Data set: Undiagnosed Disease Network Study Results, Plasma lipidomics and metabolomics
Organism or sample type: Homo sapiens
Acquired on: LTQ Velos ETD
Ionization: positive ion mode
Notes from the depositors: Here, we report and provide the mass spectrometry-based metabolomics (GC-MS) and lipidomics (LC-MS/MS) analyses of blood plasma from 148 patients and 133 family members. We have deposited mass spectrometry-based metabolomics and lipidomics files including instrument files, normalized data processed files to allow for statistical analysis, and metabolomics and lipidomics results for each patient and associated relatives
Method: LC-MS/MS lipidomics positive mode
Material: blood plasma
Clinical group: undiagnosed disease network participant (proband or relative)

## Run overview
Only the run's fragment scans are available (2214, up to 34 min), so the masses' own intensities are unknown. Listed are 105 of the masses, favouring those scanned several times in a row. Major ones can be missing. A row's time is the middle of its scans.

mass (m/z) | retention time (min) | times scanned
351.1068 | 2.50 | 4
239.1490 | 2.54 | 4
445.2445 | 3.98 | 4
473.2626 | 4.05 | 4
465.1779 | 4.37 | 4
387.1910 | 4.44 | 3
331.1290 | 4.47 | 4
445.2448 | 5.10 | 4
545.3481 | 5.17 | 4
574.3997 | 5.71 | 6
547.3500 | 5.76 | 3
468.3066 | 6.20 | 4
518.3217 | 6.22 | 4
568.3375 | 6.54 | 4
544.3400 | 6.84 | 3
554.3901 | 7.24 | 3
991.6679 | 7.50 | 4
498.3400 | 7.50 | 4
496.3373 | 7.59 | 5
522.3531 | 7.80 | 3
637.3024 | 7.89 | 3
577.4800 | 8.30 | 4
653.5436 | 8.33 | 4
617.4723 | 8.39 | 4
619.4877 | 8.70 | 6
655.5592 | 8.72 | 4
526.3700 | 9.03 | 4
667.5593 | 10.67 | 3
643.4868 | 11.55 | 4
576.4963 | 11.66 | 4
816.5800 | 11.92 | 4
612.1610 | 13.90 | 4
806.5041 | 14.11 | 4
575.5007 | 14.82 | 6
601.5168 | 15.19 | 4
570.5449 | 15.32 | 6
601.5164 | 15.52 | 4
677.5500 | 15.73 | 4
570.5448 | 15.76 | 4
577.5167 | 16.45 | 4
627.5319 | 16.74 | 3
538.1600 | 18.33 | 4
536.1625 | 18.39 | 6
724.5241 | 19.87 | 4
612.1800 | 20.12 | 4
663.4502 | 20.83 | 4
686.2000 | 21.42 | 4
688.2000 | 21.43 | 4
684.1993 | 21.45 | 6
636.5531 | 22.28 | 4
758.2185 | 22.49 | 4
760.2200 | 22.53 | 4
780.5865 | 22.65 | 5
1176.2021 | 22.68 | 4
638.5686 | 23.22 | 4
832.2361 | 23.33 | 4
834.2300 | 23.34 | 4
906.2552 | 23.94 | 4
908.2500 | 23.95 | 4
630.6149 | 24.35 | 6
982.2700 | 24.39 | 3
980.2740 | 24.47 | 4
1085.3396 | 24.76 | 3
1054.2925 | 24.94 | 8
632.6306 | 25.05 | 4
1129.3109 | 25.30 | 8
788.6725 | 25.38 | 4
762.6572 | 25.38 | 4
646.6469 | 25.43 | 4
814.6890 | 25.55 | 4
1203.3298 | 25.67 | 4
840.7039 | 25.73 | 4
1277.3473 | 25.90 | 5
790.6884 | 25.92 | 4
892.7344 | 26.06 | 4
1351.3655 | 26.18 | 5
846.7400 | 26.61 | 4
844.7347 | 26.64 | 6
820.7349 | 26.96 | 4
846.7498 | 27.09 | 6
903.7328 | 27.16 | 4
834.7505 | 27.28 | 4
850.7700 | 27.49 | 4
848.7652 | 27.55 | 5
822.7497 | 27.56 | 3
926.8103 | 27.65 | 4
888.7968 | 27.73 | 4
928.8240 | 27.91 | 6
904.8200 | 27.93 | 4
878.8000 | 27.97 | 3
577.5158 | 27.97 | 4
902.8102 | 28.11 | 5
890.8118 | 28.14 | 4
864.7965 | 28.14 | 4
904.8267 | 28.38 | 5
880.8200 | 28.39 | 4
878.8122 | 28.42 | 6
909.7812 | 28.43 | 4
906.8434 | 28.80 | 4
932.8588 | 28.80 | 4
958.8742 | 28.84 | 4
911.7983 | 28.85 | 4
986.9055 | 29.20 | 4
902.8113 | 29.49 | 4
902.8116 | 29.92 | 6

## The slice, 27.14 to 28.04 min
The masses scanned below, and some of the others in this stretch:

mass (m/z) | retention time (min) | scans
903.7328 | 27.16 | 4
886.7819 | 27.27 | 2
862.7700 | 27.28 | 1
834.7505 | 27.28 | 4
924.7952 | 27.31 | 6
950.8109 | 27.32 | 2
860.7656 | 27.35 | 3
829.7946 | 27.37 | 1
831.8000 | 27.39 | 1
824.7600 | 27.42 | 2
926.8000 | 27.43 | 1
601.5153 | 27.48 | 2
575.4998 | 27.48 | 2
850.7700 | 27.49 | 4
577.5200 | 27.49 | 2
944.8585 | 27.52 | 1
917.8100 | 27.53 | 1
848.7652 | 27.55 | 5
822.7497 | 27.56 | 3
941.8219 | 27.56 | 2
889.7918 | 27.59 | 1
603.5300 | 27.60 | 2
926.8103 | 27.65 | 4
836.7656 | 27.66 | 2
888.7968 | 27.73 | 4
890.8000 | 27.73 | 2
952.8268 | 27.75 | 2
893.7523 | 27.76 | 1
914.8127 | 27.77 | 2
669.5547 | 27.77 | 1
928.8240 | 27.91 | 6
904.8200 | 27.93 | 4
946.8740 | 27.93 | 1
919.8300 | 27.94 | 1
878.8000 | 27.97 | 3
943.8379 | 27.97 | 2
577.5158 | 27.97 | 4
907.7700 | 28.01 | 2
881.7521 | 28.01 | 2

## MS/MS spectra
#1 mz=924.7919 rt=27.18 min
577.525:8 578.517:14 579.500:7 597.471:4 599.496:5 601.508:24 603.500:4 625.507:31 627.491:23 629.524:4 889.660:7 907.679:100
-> Composition C59H104NO6+; not identified further. The selected precursor is its M+2 isotope peak.

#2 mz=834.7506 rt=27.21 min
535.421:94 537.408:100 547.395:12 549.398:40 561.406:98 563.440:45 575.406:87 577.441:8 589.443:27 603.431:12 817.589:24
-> Composition C52H100NO6+; not identified further. A better scan would help confirm this. Much of the strong signal is not assigned to this ion.

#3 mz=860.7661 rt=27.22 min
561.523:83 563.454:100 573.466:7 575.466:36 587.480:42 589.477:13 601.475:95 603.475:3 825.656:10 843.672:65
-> Best ion formula, uncertain: C54H102NO6+. A better scan would help confirm this.

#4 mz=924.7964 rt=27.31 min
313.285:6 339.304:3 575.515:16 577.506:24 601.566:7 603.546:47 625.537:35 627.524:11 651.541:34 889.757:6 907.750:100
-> Best ion formula, uncertain: C59H106NO6+. (p = 0.83).
Annotated peaks:
  651.541 C39H73NO6+•
  625.537 C38H73O6+
  603.546 C43H71O+
  577.506 C36H67NO4+•
  575.515 C41H67O+

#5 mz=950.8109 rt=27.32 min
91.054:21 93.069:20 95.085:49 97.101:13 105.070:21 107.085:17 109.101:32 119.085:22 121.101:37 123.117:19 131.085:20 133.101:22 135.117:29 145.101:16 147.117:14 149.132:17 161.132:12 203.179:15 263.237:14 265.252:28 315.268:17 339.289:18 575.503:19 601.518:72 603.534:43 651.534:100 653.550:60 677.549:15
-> [M+NH4]+ of TG 58:7, C61H104O6 (rule-based lipid annotation). Sum composition; the individual chains are not resolved.
Annotated peaks:
  677.549 C45H73O4+
  653.550 C43H73O4+
  651.534 C43H71O4+
  603.534 C39H71O4+
  601.518 C39H69O4+
  575.503 C37H67O4+
  339.289 C21H39O3+
  315.268 C22H35O+
  265.252 C18H33O+
  263.237 C18H31O+
  203.179 C15H23+
  161.132 C12H17+
  149.132 C11H17+
  147.117 C11H15+
  145.101 C11H13+
  135.117 C10H15+
  133.101 C10H13+
  131.085 C10H11+
  123.117 C9H15+
  121.101 C9H13+
  119.085 C9H11+
  109.101 C8H13+
  107.085 C8H11+
  105.070 C8H9+
  97.101 C7H13+
  95.085 C7H11+
  93.069 C7H9+
  91.054 C7H7+

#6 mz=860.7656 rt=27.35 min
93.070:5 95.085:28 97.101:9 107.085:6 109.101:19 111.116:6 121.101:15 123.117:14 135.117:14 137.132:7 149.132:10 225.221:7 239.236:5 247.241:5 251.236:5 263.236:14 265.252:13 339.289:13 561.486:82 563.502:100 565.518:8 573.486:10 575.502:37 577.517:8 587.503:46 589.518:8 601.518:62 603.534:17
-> triacylglycerol; TG 51:3; C54H98O6; [M+NH4]+. Only the total of carbons and double bonds is known.
Annotated peaks:
  603.534 C39H71O4+
  601.518 C39H69O4+
  589.518 C38H69O4+
  587.503 C38H67O4+
  577.517 C37H69O4+
  575.502 C37H67O4+
  573.486 C37H65O4+
  565.518 C36H69O4+
  563.502 C36H67O4+
  561.486 C36H65O4+
  339.289 C21H39O3+
  265.252 C18H33O+
  263.236 C18H31O+
  251.236 C17H31O+
  247.241 C18H31+
  239.236 C16H31O+
  225.221 C15H29O+
  149.132 C11H17+
  137.132 C10H17+
  135.117 C10H15+
  123.117 C9H15+
  121.101 C9H13+
  111.116 C8H15+
  109.101 C8H13+
  107.085 C8H11+
  97.101 C7H13+
  95.085 C7H11+
  93.070 C7H9+

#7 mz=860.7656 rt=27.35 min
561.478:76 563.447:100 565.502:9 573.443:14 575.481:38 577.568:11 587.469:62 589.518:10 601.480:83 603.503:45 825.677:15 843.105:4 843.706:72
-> Best ion formula, uncertain: C54H102NO6+. Much of the strong signal is not assigned to this ion.

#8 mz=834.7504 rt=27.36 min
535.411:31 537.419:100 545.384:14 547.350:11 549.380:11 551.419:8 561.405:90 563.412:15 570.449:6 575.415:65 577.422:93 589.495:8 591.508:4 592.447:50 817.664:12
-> Best ion formula, uncertain: C52H100NO6+. Much of the strong signal is not assigned to this ion.

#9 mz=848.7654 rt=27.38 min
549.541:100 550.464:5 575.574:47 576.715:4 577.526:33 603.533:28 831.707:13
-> Best ion formula, uncertain: C53H102NO6+. A better scan would help confirm this.

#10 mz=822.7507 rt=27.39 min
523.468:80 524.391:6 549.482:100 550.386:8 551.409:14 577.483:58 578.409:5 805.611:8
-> Composition C51H100NO6+; not identified further. Much of the strong signal is not assigned to this ion.

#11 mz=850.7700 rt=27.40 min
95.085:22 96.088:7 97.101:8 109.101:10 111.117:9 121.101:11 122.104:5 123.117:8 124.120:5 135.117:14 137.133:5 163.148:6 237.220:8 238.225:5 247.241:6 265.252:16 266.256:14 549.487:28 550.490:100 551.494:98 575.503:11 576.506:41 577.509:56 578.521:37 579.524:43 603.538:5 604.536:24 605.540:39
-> Best ion formula, uncertain: C53H102NO6+. The selected precursor is its M+2 isotope peak.

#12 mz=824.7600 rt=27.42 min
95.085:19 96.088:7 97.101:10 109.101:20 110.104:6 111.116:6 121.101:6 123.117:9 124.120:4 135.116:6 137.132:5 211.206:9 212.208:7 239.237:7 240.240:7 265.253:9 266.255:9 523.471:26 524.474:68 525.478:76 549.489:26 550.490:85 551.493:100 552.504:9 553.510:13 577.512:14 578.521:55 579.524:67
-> Fragments with one fitting formula: 135.116 C10H15+, 123.117 C9H15+, 121.101 C9H13+, 111.116 C8H15+, 109.101 C8H13+, 97.101 C7H13+, 95.085 C7H11+. Formula: undetermined. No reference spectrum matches.

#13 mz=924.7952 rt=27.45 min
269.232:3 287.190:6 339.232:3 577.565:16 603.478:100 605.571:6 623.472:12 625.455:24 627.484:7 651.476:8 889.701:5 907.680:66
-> Composition C59H106NO6+; not identified further. A better scan would help confirm this. Much of the strong signal is not assigned to this ion.

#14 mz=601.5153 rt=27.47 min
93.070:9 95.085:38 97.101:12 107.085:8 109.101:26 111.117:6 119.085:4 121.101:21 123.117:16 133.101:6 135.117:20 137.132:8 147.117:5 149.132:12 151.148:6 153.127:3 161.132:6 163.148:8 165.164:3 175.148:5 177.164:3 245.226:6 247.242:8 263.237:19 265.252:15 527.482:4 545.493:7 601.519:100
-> Best ion formula, uncertain: C39H69O4+. (p = 0.85).
Annotated peaks:
  601.519 C39H69O4+ precursor
  545.493 C36H65O3+ (C3H4O lost)
  527.482 C36H63O2+ (C3H6O2 lost)
  265.252 C18H33O+
  263.237 C18H31O+
  247.242 C18H31+
  245.226 C18H29+
  177.164 C13H21+
  175.148 C13H19+
  165.164 C12H21+
  163.148 C12H19+
  161.132 C12H17+
  153.127 C10H17O+
  151.148 C11H19+
  149.132 C11H17+
  147.117 C11H15+
  137.132 C10H17+
  135.117 C10H15+
  133.101 C10H13+
  123.117 C9H15+
  121.101 C9H13+
  119.085 C9H11+
  111.117 C8H15+
  109.101 C8H13+
  107.085 C8H11+
  97.101 C7H13+
  95.085 C7H11+
  93.070 C7H9+

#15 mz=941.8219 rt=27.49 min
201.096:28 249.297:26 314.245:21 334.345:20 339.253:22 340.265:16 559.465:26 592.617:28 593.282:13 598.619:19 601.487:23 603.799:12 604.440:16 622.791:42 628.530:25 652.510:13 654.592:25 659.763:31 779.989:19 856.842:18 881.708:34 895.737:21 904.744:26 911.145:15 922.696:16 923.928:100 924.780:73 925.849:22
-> Best ion formula, uncertain: C59H109N2O6+. Another ion of the same compound would help confirm this.

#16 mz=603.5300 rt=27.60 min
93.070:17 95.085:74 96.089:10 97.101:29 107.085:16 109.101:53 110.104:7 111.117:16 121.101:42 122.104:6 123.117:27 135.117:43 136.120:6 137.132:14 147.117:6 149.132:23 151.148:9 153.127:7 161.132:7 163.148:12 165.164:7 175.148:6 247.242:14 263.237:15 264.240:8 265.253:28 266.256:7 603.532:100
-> Composition C39H71O4+; not identified further. (p = 1.00). Likely class: Glycerolipids.
Annotated peaks:
  603.532 C39H71O4+ precursor
  265.253 C18H33O+
  263.237 C18H31O+
  247.242 C18H31+
  175.148 C13H19+
  165.164 C12H21+
  163.148 C12H19+
  161.132 C12H17+
  153.127 C10H17O+
  151.148 C11H19+
  149.132 C11H17+
  147.117 C11H15+
  137.132 C10H17+
  135.117 C10H15+
  123.117 C9H15+
  121.101 C9H13+
  111.117 C8H15+
  109.101 C8H13+
  107.085 C8H11+
  97.101 C7H13+
  95.085 C7H11+
  93.070 C7H9+

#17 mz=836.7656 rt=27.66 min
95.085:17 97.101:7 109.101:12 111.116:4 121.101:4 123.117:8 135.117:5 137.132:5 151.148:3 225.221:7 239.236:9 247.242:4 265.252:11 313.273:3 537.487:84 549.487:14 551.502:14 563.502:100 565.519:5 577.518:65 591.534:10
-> [M+NH4]+ of TG 49:1, C52H98O6 (rule-based lipid annotation). Sum composition; the individual chains are not resolved.
Annotated peaks:
  591.534 C38H71O4+
  577.518 C37H69O4+
  565.519 C36H69O4+
  563.502 C36H67O4+
  551.502 C35H67O4+
  549.487 C35H65O4+
  537.487 C34H65O4+
  265.252 C18H33O+
  239.236 C16H31O+
  225.221 C15H29O+
  137.132 C10H17+
  135.117 C10H15+
  123.117 C9H15+
  121.101 C9H13+
  111.116 C8H15+
  109.101 C8H13+
  97.101 C7H13+
  95.085 C7H11+

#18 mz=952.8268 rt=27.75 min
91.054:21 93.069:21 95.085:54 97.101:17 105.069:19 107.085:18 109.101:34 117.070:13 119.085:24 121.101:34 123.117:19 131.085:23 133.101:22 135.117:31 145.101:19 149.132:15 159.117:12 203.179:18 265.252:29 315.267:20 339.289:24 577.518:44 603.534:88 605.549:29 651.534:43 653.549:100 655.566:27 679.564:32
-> Level 3: TG 58:6 | C61H106O6 | [M+NH4]+. Only the total of carbons and double bonds is known.
Annotated peaks:
  679.564 C45H75O4+
  655.566 C43H75O4+
  653.549 C43H73O4+
  651.534 C43H71O4+
  605.549 C39H73O4+
  603.534 C39H71O4+
  577.518 C37H69O4+
  339.289 C21H39O3+
  315.267 C22H35O+
  265.252 C18H33O+
  203.179 C15H23+
  159.117 C12H15+
  149.132 C11H17+
  145.101 C11H13+
  135.117 C10H15+
  133.101 C10H13+
  131.085 C10H11+
  123.117 C9H15+
  121.101 C9H13+
  119.085 C9H11+
  117.070 C9H9+
  109.101 C8H13+
  107.085 C8H11+
  105.069 C8H9+
  97.101 C7H13+
  95.085 C7H11+
  93.069 C7H9+
  91.054 C7H7+

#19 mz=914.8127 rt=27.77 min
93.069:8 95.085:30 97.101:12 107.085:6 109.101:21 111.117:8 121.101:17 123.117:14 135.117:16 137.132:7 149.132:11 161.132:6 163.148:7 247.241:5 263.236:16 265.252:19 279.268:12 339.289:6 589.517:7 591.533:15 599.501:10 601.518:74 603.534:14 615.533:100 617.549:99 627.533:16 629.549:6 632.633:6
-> Level 3: TG 55:4 | C58H104O6 | [M+NH4]+.
Annotated peaks:
  632.633 C42H82NO2+
  629.549 C41H73O4+
  627.533 C41H71O4+
  617.549 C40H73O4+
  615.533 C40H71O4+
  603.534 C39H71O4+
  601.518 C39H69O4+
  599.501 C39H67O4+
  591.533 C38H71O4+
  589.517 C38H69O4+
  339.289 C21H39O3+
  279.268 C19H35O+
  265.252 C18H33O+
  263.236 C18H31O+
  247.241 C18H31+
  163.148 C12H19+
  161.132 C12H17+
  149.132 C11H17+
  137.132 C10H17+
  135.117 C10H15+
  123.117 C9H15+
  121.101 C9H13+
  111.117 C8H15+
  109.101 C8H13+
  107.085 C8H11+
  97.101 C7H13+
  95.085 C7H11+
  93.069 C7H9+

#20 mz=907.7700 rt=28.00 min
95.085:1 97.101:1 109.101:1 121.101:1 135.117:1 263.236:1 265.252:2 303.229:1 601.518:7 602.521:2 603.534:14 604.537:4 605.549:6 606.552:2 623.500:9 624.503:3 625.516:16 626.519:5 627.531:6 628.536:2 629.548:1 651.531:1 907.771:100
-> C57H104NaO6+; most likely C57H104O6 as [M+Na]+. No structure assigned. (p = 0.98).
Annotated peaks:
  907.771 C57H104NaO6+ precursor
  623.500 C39H68NaO4+
  603.534 C39H71O4+
  601.518 C39H69O4+
  265.252 C18H33O+
  121.101 C9H13+
  109.101 C8H13+
  95.085 C7H11+

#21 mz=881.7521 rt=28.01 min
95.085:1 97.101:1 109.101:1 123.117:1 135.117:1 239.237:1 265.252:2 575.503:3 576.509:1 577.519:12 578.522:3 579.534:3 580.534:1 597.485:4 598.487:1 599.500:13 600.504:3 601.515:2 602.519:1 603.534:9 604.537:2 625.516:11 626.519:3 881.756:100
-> C55H102NaO6+; most likely C55H102O6 as [M+Na]+. No structure assigned. (p = 0.96).
Annotated peaks:
  881.756 C55H102NaO6+ precursor
  625.516 C39H70NaO4+
  603.534 C39H71O4+
  597.485 C37H66NaO4+
  579.534 C37H71O4+
  577.519 C37H69O4+
  575.503 C37H67O4+
  265.252 C18H33O+
  239.237 C16H31O+
  135.117 C10H15+
  123.117 C9H15+
  109.101 C8H13+
  97.101 C7H13+
  95.085 C7H11+

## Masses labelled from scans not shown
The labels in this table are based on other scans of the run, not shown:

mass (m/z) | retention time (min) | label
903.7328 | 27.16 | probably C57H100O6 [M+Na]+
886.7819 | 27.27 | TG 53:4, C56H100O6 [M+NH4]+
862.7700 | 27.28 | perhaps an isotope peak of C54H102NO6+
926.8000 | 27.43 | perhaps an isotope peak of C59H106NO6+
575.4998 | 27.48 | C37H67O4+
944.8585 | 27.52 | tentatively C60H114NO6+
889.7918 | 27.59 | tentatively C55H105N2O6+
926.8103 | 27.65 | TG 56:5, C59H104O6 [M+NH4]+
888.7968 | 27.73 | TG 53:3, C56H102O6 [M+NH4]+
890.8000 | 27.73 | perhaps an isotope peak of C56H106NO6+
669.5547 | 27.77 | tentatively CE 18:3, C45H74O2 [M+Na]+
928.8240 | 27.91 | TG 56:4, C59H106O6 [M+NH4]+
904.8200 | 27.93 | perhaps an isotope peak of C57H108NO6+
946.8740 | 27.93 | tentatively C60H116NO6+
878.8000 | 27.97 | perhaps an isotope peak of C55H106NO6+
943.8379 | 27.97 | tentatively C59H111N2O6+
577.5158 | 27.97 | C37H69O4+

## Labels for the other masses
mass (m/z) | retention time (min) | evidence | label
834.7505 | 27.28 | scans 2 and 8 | probably C52H100NO6+ (the spectrum may be mixed)
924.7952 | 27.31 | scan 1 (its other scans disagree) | perhaps an isotope peak of C59H104NO6+
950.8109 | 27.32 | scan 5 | TG 58:7, C61H104O6 [M+NH4]+
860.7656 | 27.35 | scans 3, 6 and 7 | TG 51:3, C54H98O6 [M+NH4]+
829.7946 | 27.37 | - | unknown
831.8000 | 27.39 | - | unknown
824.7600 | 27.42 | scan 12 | unknown
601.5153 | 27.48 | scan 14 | tentatively C39H69O4+
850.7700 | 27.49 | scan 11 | perhaps an isotope peak of C53H102NO6+
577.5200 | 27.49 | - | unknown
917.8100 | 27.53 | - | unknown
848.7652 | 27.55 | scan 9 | tentatively C53H102NO6+
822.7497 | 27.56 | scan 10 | probably C51H100NO6+ (the spectrum may be mixed)
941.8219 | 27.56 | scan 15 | tentatively C59H109N2O6+
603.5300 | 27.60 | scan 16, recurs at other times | C39H71O4+ (perhaps background, or a peak's tail)
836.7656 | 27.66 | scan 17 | TG 49:1, C52H98O6 [M+NH4]+
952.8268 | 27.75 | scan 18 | TG 58:6, C61H106O6 [M+NH4]+
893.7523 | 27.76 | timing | probably [M+Na]+ of the molecule that gives 888.7968 (TG 53:3)
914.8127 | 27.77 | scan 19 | TG 55:4, C58H104O6 [M+NH4]+
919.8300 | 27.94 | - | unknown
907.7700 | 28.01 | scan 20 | probably C57H104O6 [M+Na]+
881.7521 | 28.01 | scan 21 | probably C55H102O6 [M+Na]+

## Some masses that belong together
- At 27.73 min, 2 masses probably come from one molecule, TG 53:3 (C56H102O6): 888.7968 [M+NH4]+ and 893.7523 [M+Na]+.